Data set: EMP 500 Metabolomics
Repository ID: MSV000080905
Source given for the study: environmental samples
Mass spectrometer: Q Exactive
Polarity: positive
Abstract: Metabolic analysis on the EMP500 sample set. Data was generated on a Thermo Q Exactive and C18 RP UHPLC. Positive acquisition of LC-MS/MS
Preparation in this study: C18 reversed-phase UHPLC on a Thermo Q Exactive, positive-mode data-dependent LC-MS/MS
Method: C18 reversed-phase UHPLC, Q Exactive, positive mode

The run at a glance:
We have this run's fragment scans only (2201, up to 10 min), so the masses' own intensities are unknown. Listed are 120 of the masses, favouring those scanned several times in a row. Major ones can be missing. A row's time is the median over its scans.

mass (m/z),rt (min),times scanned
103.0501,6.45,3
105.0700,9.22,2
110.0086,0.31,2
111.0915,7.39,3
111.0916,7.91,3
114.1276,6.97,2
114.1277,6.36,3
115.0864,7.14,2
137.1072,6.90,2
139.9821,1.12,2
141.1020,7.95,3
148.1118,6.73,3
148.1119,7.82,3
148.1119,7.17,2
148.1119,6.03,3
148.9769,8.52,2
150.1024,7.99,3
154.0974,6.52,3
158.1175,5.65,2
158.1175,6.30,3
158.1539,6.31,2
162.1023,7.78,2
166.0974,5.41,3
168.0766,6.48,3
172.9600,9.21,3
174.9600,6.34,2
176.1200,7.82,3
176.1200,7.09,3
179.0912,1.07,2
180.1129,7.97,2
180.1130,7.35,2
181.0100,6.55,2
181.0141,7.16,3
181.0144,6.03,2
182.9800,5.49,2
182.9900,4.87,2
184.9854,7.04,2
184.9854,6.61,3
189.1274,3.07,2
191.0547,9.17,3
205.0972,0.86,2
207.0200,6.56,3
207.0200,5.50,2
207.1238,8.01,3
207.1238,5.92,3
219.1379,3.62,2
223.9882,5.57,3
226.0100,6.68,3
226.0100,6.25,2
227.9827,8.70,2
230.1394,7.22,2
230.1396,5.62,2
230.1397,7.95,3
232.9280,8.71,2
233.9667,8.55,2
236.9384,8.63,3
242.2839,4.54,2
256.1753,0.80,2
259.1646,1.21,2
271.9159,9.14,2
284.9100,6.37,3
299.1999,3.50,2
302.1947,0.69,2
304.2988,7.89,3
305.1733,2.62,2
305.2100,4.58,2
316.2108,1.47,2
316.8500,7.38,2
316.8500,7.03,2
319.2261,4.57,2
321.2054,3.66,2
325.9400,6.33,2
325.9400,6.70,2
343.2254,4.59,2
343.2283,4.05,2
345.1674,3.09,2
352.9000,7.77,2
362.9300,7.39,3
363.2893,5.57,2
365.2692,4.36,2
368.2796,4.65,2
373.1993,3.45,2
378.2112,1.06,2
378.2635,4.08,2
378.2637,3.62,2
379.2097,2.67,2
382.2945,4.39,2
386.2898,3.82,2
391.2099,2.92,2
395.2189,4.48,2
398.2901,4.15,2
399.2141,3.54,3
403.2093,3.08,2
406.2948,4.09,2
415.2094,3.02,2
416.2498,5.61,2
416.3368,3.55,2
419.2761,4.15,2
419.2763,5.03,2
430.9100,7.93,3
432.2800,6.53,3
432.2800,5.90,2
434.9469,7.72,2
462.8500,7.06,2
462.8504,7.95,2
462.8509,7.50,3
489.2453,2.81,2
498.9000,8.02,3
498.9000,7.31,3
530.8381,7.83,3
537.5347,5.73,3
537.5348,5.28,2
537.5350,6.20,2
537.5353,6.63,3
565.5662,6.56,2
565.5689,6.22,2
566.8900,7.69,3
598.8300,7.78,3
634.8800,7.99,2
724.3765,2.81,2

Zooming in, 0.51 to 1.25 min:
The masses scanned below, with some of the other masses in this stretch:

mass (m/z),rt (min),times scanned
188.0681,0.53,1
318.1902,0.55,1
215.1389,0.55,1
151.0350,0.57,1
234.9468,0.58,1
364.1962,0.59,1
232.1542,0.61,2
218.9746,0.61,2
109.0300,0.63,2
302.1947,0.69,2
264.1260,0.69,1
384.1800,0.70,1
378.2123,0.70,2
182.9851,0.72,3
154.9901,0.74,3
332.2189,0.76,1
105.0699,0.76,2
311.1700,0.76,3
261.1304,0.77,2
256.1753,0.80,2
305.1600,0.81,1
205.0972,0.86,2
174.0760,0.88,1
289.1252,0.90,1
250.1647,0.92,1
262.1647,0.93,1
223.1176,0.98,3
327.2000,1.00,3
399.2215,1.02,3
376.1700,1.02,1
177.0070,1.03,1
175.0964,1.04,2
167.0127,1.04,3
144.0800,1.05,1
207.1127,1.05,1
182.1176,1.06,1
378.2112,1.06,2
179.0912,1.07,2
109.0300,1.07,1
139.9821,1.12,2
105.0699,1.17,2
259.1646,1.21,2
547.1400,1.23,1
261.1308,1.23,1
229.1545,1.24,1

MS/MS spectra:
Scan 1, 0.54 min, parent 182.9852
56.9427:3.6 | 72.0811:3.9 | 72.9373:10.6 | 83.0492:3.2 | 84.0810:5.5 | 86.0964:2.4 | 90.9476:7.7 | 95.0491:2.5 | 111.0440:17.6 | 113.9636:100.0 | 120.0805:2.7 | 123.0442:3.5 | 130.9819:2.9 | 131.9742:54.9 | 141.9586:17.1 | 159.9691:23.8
Likely inorganic or metal-containing ion.

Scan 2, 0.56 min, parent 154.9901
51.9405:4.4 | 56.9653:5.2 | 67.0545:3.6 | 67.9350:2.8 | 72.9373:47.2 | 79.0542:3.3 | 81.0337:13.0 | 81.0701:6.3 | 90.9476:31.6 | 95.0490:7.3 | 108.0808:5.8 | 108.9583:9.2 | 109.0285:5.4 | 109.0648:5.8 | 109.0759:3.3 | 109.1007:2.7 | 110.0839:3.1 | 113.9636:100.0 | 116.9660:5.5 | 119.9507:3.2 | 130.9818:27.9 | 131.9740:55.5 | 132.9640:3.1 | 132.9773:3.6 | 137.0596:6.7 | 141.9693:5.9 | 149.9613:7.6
Likely inorganic or metal-containing ion.

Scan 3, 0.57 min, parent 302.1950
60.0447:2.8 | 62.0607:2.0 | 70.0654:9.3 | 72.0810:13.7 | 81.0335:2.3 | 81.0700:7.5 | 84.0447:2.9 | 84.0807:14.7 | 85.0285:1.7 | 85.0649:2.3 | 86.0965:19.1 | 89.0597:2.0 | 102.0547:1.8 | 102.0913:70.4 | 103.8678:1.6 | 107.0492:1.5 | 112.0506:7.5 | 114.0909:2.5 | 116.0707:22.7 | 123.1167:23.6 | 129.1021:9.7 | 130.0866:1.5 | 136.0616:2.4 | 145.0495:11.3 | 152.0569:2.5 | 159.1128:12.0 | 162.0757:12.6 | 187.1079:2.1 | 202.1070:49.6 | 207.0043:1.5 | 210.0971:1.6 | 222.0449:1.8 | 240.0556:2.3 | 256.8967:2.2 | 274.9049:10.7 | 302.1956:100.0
[M+H]+ of C15H27NO5; a weak lead is CC1(C)CC(O)CC(C)(C)N1CCOC(=O)CCC(=O)O or something close to it.
Annotated peaks:
  m/z 60.0447 C2H6NO+
  m/z 70.0654 C4H8N+
  m/z 72.0810 C4H10N+
  m/z 81.0700 C6H9+
  m/z 84.0447 C4H6NO+
  m/z 84.0807 C5H10N+
  m/z 86.0965 C5H12N+
  m/z 102.0913 C5H12NO+
  m/z 116.0707 C5H10NO2+ (loss of C10H18O3)
  m/z 123.1167 C9H15+ (loss of C6H13NO5)
  m/z 145.0495 C6H9O4+ (loss of C9H19NO)
  m/z 162.0757 C6H12NO4+ (loss of C9H16O)
  m/z 202.1070 C9H16NO4+ (loss of C6H12O)
  m/z 302.1956 C15H28NO5+ precursor
Candidates for C15H27NO5 [M+H]+, with the chance of each:
  CC1(C)CC(O)CC(C)(C)N1CCOC(=O)CCC(=O)O: 0.35
  CC1(C)CC(OC(=O)CCC(=O)O)CC(C)(C)N1CCO: 0.05
  CC1(C)CC(O)CC(C)(C)N1CCOC(=O)CCOC=O: 0.03
  none of these: 0.57

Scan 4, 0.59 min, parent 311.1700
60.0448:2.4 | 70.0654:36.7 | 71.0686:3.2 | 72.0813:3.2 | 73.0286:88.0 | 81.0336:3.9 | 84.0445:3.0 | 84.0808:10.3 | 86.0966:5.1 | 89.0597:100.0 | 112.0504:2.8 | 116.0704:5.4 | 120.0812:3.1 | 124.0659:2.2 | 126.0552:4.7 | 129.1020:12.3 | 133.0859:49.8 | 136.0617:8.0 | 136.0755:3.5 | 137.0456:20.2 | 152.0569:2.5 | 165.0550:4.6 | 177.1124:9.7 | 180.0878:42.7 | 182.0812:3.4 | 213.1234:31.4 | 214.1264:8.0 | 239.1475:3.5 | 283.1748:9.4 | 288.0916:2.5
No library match. No formula scored well. Small ions: 136.0617 C5H6N5+, 133.0859 C6H13O3+, 116.0704 C5H10NO2+, 89.0597 C4H9O2+, 86.0966 C5H12N+, 84.0808 C5H10N+, 73.0286 C3H5O2+, 70.0654 C4H8N+. Often a marker: 133.0859 (polyethylene glycol unit), 89.0597 (polyethylene glycol unit), 70.0654 (proline immonium); isomers are possible.

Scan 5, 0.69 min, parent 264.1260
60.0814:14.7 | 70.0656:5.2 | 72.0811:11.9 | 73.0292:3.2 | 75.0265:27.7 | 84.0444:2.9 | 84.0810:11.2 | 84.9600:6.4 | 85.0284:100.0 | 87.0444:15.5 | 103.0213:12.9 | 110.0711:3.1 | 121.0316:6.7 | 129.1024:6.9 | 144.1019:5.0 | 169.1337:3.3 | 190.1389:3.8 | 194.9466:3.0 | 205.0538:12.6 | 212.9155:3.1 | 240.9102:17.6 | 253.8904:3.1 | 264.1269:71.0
Ion formula C11H22NO4S+; adduct and structure open. Likely class: Fatty Acyls.
Annotated peaks:
  m/z 60.0814 C3H10N+
  m/z 70.0656 C4H8N+ (loss of C7H14O4S)
  m/z 72.0811 C4H10N+ (loss of C7H12O4S)
  m/z 75.0265 C3H7S+ (loss of C8H15NO4)
  m/z 84.0810 C5H10N+ (loss of C6H12O4S)
  m/z 85.0284 C4H5O2+ (loss of C7H17NO2S)
  m/z 87.0444 C4H7O2+ (loss of C7H15NO2S)
  m/z 103.0213 C4H7OS+ (loss of C7H15NO3)
  m/z 121.0316 C4H9O2S+ (loss of C7H13NO2)
  m/z 144.1019 C7H14NO2+ (loss of C4H8O2S)
  m/z 205.0538 C8H13O4S+ (loss of C3H9N)
  m/z 264.1269 C11H22NO4S+ precursor

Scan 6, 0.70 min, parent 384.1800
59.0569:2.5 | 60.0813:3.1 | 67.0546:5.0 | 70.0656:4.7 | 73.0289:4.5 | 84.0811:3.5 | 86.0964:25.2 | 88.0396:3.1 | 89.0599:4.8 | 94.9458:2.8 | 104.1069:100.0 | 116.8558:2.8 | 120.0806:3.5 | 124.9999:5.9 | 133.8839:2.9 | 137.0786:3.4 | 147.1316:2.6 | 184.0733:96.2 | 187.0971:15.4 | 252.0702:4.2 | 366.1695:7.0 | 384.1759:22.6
Ion formula C15H31NO8P+; adduct and structure open. Likely class: Glycerophospholipids.
Annotated peaks:
  m/z 67.0546 C5H7+
  m/z 70.0656 C4H8N+
  m/z 73.0289 C3H5O2+
  m/z 86.0964 C5H12N+
  m/z 89.0599 C4H9O2+
  m/z 104.1069 C5H14NO+
  m/z 124.9999 C2H6O4P+
  m/z 184.0733 C5H15NO4P+
  m/z 187.0971 C9H15O4+ (loss of C6H16NO4P)
  m/z 366.1695 C15H29NO7P+ (loss of H2O)
  m/z 384.1759 C15H31NO8P+ precursor

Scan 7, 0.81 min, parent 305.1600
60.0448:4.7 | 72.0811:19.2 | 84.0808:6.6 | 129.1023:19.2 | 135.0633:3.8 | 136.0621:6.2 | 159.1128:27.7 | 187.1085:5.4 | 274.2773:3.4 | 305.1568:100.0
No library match. Ranked ion formulas (unconfirmed): C15H21N4O3+, score 0.88. The first would be C15H20N4O3 as [M+H]+. Assuming C15H21N4O3+: peaks explained: 187.1085 C8H15N2O3+, 159.1128 C7H15N2O2+, 129.1023 C6H13N2O+, 84.0808 C5H10N+, 72.0811 C4H10N+, 60.0448 C2H6NO+.

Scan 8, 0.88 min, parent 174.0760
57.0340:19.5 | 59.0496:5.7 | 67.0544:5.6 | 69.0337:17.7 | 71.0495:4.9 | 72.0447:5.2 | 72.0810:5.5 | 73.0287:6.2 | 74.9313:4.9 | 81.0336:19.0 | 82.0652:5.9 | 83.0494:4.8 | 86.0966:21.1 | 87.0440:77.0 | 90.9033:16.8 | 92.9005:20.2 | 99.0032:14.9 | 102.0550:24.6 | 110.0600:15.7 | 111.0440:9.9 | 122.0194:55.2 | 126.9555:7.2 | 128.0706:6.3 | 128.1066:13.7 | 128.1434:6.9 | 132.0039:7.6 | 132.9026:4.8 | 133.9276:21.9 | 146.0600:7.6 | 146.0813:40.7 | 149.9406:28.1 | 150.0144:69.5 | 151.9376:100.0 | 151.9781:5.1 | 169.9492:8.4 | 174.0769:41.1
Ion formula probably C7H12NO4+. The call may need more than this one scan.

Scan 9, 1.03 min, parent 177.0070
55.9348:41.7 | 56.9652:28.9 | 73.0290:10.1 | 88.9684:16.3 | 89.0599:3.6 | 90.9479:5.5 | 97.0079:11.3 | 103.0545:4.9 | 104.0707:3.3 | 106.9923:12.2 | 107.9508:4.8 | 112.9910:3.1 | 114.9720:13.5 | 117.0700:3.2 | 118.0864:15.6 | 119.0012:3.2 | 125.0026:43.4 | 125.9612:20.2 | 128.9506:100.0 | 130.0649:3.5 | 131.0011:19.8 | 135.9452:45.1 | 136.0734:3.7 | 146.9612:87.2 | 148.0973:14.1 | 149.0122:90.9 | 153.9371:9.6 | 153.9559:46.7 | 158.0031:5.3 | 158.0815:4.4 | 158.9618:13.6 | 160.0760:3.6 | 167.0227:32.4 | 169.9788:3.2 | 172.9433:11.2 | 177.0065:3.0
Likely iron adduct ion: FeC2H9N4O2+.

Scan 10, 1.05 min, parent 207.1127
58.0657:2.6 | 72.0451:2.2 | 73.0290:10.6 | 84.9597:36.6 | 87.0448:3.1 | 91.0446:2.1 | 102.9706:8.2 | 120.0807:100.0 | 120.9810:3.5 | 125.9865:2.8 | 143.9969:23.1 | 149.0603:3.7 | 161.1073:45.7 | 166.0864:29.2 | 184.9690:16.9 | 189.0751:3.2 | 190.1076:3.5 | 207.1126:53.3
Ion C11H15N2O2+, likely [M+H]+ of C11H14N2O2; structure open. Likely class: Carboxylic acids and derivatives.
Annotated peaks:
  m/z 73.0290 C3H5O2+ (loss of C8H10N2)
  m/z 120.0807 C8H10N+ (loss of C3H5NO2)
  m/z 161.1073 C10H13N2+ (loss of CH2O2)
  m/z 166.0864 C9H12NO2+ (loss of C2H3N)
  m/z 207.1126 C11H15N2O2+ precursor
Candidates for C11H14N2O2 [M+H]+, with the chance of each:
  CC(=N)NC(Cc1ccccc1)C(=O)O (in silico): 0.20
  none of these: 0.80

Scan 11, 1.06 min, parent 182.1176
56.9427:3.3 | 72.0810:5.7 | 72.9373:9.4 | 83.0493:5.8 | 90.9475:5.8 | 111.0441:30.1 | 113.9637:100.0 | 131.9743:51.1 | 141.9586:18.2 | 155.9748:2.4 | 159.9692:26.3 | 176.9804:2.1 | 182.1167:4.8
Ion formula C10H16NO2+; adduct and structure open. A better scan would help confirm this. Much of the strong signal is not assigned to this ion.

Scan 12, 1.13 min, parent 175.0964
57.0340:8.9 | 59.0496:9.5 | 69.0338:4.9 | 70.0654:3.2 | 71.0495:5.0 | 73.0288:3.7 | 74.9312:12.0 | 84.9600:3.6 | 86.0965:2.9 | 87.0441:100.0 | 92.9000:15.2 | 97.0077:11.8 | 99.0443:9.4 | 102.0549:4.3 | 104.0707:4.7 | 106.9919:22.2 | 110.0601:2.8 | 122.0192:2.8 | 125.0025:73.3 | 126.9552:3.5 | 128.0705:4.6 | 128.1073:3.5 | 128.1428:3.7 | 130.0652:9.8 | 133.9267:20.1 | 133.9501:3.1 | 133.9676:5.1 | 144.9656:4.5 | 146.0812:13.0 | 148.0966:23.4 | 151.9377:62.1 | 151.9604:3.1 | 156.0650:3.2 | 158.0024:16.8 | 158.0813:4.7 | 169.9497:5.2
Ion C8H15O4+, likely [M+H]+ of C8H14O4; structure open. Much of the strong signal is not assigned to this ion.

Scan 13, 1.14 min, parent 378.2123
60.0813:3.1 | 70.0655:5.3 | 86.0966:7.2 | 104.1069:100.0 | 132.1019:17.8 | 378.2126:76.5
Ion formula probably C17H32NO8+. This ion alone may not settle the call.
Annotated peaks:
  m/z 70.0655 C4H8N+
  m/z 86.0966 C5H12N+
  m/z 104.1069 C5H14NO+
  m/z 132.1019 C6H14NO2+
  m/z 378.2126 C17H32NO8+ precursor

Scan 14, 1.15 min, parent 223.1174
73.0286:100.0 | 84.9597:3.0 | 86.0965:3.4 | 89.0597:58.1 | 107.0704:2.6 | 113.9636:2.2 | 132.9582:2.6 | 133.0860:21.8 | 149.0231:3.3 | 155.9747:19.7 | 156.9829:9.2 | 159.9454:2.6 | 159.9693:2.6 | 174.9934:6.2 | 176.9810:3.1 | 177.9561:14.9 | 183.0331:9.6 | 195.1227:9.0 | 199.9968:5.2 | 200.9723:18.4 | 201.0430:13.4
Ion C9H19O6+, likely [M+H]+ of C9H18O6; structure open. Likely class: Carboxylic acids and derivatives.
Annotated peaks:
  m/z 73.0286 C3H5O2+ (loss of C6H14O4)
  m/z 89.0597 C4H9O2+ (loss of C5H10O4)
  m/z 133.0860 C6H13O3+ (loss of C3H6O3)
  m/z 195.1227 C8H19O5+ (loss of CO)
Candidates for C9H18O6 [M+H]+, with the chance of each:
  2-[2-[2-(2-hydroxyethoxy)ethoxy]ethoxy]ethyl formate, O=COCCOCCOCCOCCO: 0.62
  none of these: 0.38

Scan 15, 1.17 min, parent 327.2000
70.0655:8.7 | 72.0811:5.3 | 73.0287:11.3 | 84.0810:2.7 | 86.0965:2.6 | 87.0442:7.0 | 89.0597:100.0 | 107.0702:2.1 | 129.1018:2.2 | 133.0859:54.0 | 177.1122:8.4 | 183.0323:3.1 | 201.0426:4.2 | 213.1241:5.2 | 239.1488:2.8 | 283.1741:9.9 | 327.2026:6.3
[M+H]+ of C14H30O8, probably heptaethylene glycol, OCCOCCOCCOCCOCCOCCOCCO. Likely class: Organooxygen compounds.
Annotated peaks:
  m/z 73.0287 C3H5O2+
  m/z 87.0442 C4H7O2+
  m/z 89.0597 C4H9O2+ (*CCOCCO)
  m/z 133.0859 C6H13O3+ (*CCOCCOCCO)
  m/z 177.1122 C8H17O4+ (*CCOCCOCCOCCO)
  m/z 283.1741 C12H27O7+ (loss of C2H4O)
  m/z 327.2026 C14H31O8+ precursor
Candidates for C14H30O8 [M+H]+, with the chance of each:
  heptaethylene glycol, OCCOCCOCCOCCOCCOCCOCCO: 0.72
  none of these: 0.28

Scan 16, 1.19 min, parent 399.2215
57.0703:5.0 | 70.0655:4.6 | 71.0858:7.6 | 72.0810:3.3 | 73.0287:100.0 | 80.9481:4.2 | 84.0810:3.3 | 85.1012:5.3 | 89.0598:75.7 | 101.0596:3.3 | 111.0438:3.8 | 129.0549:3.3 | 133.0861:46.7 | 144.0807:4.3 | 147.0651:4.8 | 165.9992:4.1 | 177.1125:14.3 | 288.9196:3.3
Ion C17H35O10+, likely [M+H]+ of C17H34O10; structure open.
Annotated peaks:
  m/z 57.0703 C4H9+
  m/z 71.0858 C5H11+
  m/z 73.0287 C3H5O2+
  m/z 85.1012 C6H13+
  m/z 89.0598 C4H9O2+
  m/z 133.0861 C6H13O3+
  m/z 147.0651 C6H11O4+
  m/z 177.1125 C8H17O4+
Candidates for C17H34O10 [M+H]+, with the chance of each:
  O=COCCOCCOCCOCCOCCOCCOCCOCCO (in silico): 0.17
  O=C(O)CCOCCOCCOCCOCCOCCOCCOCCO: 0.15
  none of these: 0.68

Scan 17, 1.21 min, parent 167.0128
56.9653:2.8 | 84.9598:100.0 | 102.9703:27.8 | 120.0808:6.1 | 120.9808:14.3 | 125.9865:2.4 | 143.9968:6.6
Likely inorganic or metal-containing ion.

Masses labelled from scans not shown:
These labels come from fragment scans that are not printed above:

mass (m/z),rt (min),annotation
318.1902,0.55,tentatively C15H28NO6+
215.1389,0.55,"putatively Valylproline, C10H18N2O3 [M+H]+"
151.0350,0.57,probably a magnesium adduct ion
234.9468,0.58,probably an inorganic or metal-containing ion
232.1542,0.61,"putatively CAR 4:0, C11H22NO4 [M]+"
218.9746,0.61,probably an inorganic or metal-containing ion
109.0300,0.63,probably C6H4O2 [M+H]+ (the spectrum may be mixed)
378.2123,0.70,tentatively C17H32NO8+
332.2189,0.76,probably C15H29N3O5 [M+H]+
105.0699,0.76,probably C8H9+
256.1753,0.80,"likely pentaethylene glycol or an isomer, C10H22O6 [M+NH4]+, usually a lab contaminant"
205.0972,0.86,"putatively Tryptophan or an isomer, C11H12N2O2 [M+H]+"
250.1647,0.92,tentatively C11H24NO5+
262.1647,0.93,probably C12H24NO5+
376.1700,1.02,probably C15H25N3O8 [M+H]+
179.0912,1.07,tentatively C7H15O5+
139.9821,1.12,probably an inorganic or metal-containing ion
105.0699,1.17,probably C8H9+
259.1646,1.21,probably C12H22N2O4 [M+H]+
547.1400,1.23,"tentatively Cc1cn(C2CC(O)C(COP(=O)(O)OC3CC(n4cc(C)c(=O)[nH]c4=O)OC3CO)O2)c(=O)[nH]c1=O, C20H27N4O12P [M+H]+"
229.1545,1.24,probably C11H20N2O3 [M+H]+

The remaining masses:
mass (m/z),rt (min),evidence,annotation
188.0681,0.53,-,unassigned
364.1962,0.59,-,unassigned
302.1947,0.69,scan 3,"tentatively CC1(C)CC(O)CC(C)(C)N1CCOC(=O)CCC(=O)O or an isomer, C15H27NO5 [M+H]+, usually a lab contaminant"
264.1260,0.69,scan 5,C11H22NO4S+
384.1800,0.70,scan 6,C15H31NO8P+
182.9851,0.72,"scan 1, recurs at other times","probably an inorganic or metal-containing ion (perhaps background, or a peak's tail)"
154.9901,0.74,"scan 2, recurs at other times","probably an inorganic or metal-containing ion (perhaps background, or a peak's tail)"
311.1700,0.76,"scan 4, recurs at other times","unassigned (perhaps background, or a peak's tail)"
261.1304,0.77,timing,"probably [M+Na]+ of the molecule that gives 256.1753 (likely pentaethylene glycol or an isomer), usually a lab contaminant"
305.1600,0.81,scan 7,unassigned
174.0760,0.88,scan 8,tentatively C7H12NO4+
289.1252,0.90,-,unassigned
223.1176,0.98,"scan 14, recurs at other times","probably C9H18O6 [M+H]+ (perhaps background, or a peak's tail)"
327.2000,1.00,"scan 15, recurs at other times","likely heptaethylene glycol, C14H30O8 [M+H]+, usually a lab contaminant (perhaps background, or a peak's tail)"
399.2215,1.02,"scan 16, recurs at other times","probably C17H34O10 [M+H]+ (perhaps background, or a peak's tail)"
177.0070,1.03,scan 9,probably an iron adduct ion
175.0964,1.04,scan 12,probably C8H14O4 [M+H]+ (the spectrum may be mixed)
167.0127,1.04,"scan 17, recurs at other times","probably an inorganic or metal-containing ion (perhaps background, or a peak's tail)"
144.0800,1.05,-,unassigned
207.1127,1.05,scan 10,probably C11H14N2O2 [M+H]+
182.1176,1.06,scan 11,probably C10H16NO2+ (the spectrum may be mixed)
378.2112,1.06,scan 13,tentatively C17H32NO8+
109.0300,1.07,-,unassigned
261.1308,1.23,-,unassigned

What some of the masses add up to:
- At 0.80 min, 2 masses probably come from one molecule, likely pentaethylene glycol or an isomer (C10H22O6), usually a lab contaminant: 256.1753 [M+NH4]+ and 261.1304 [M+Na]+.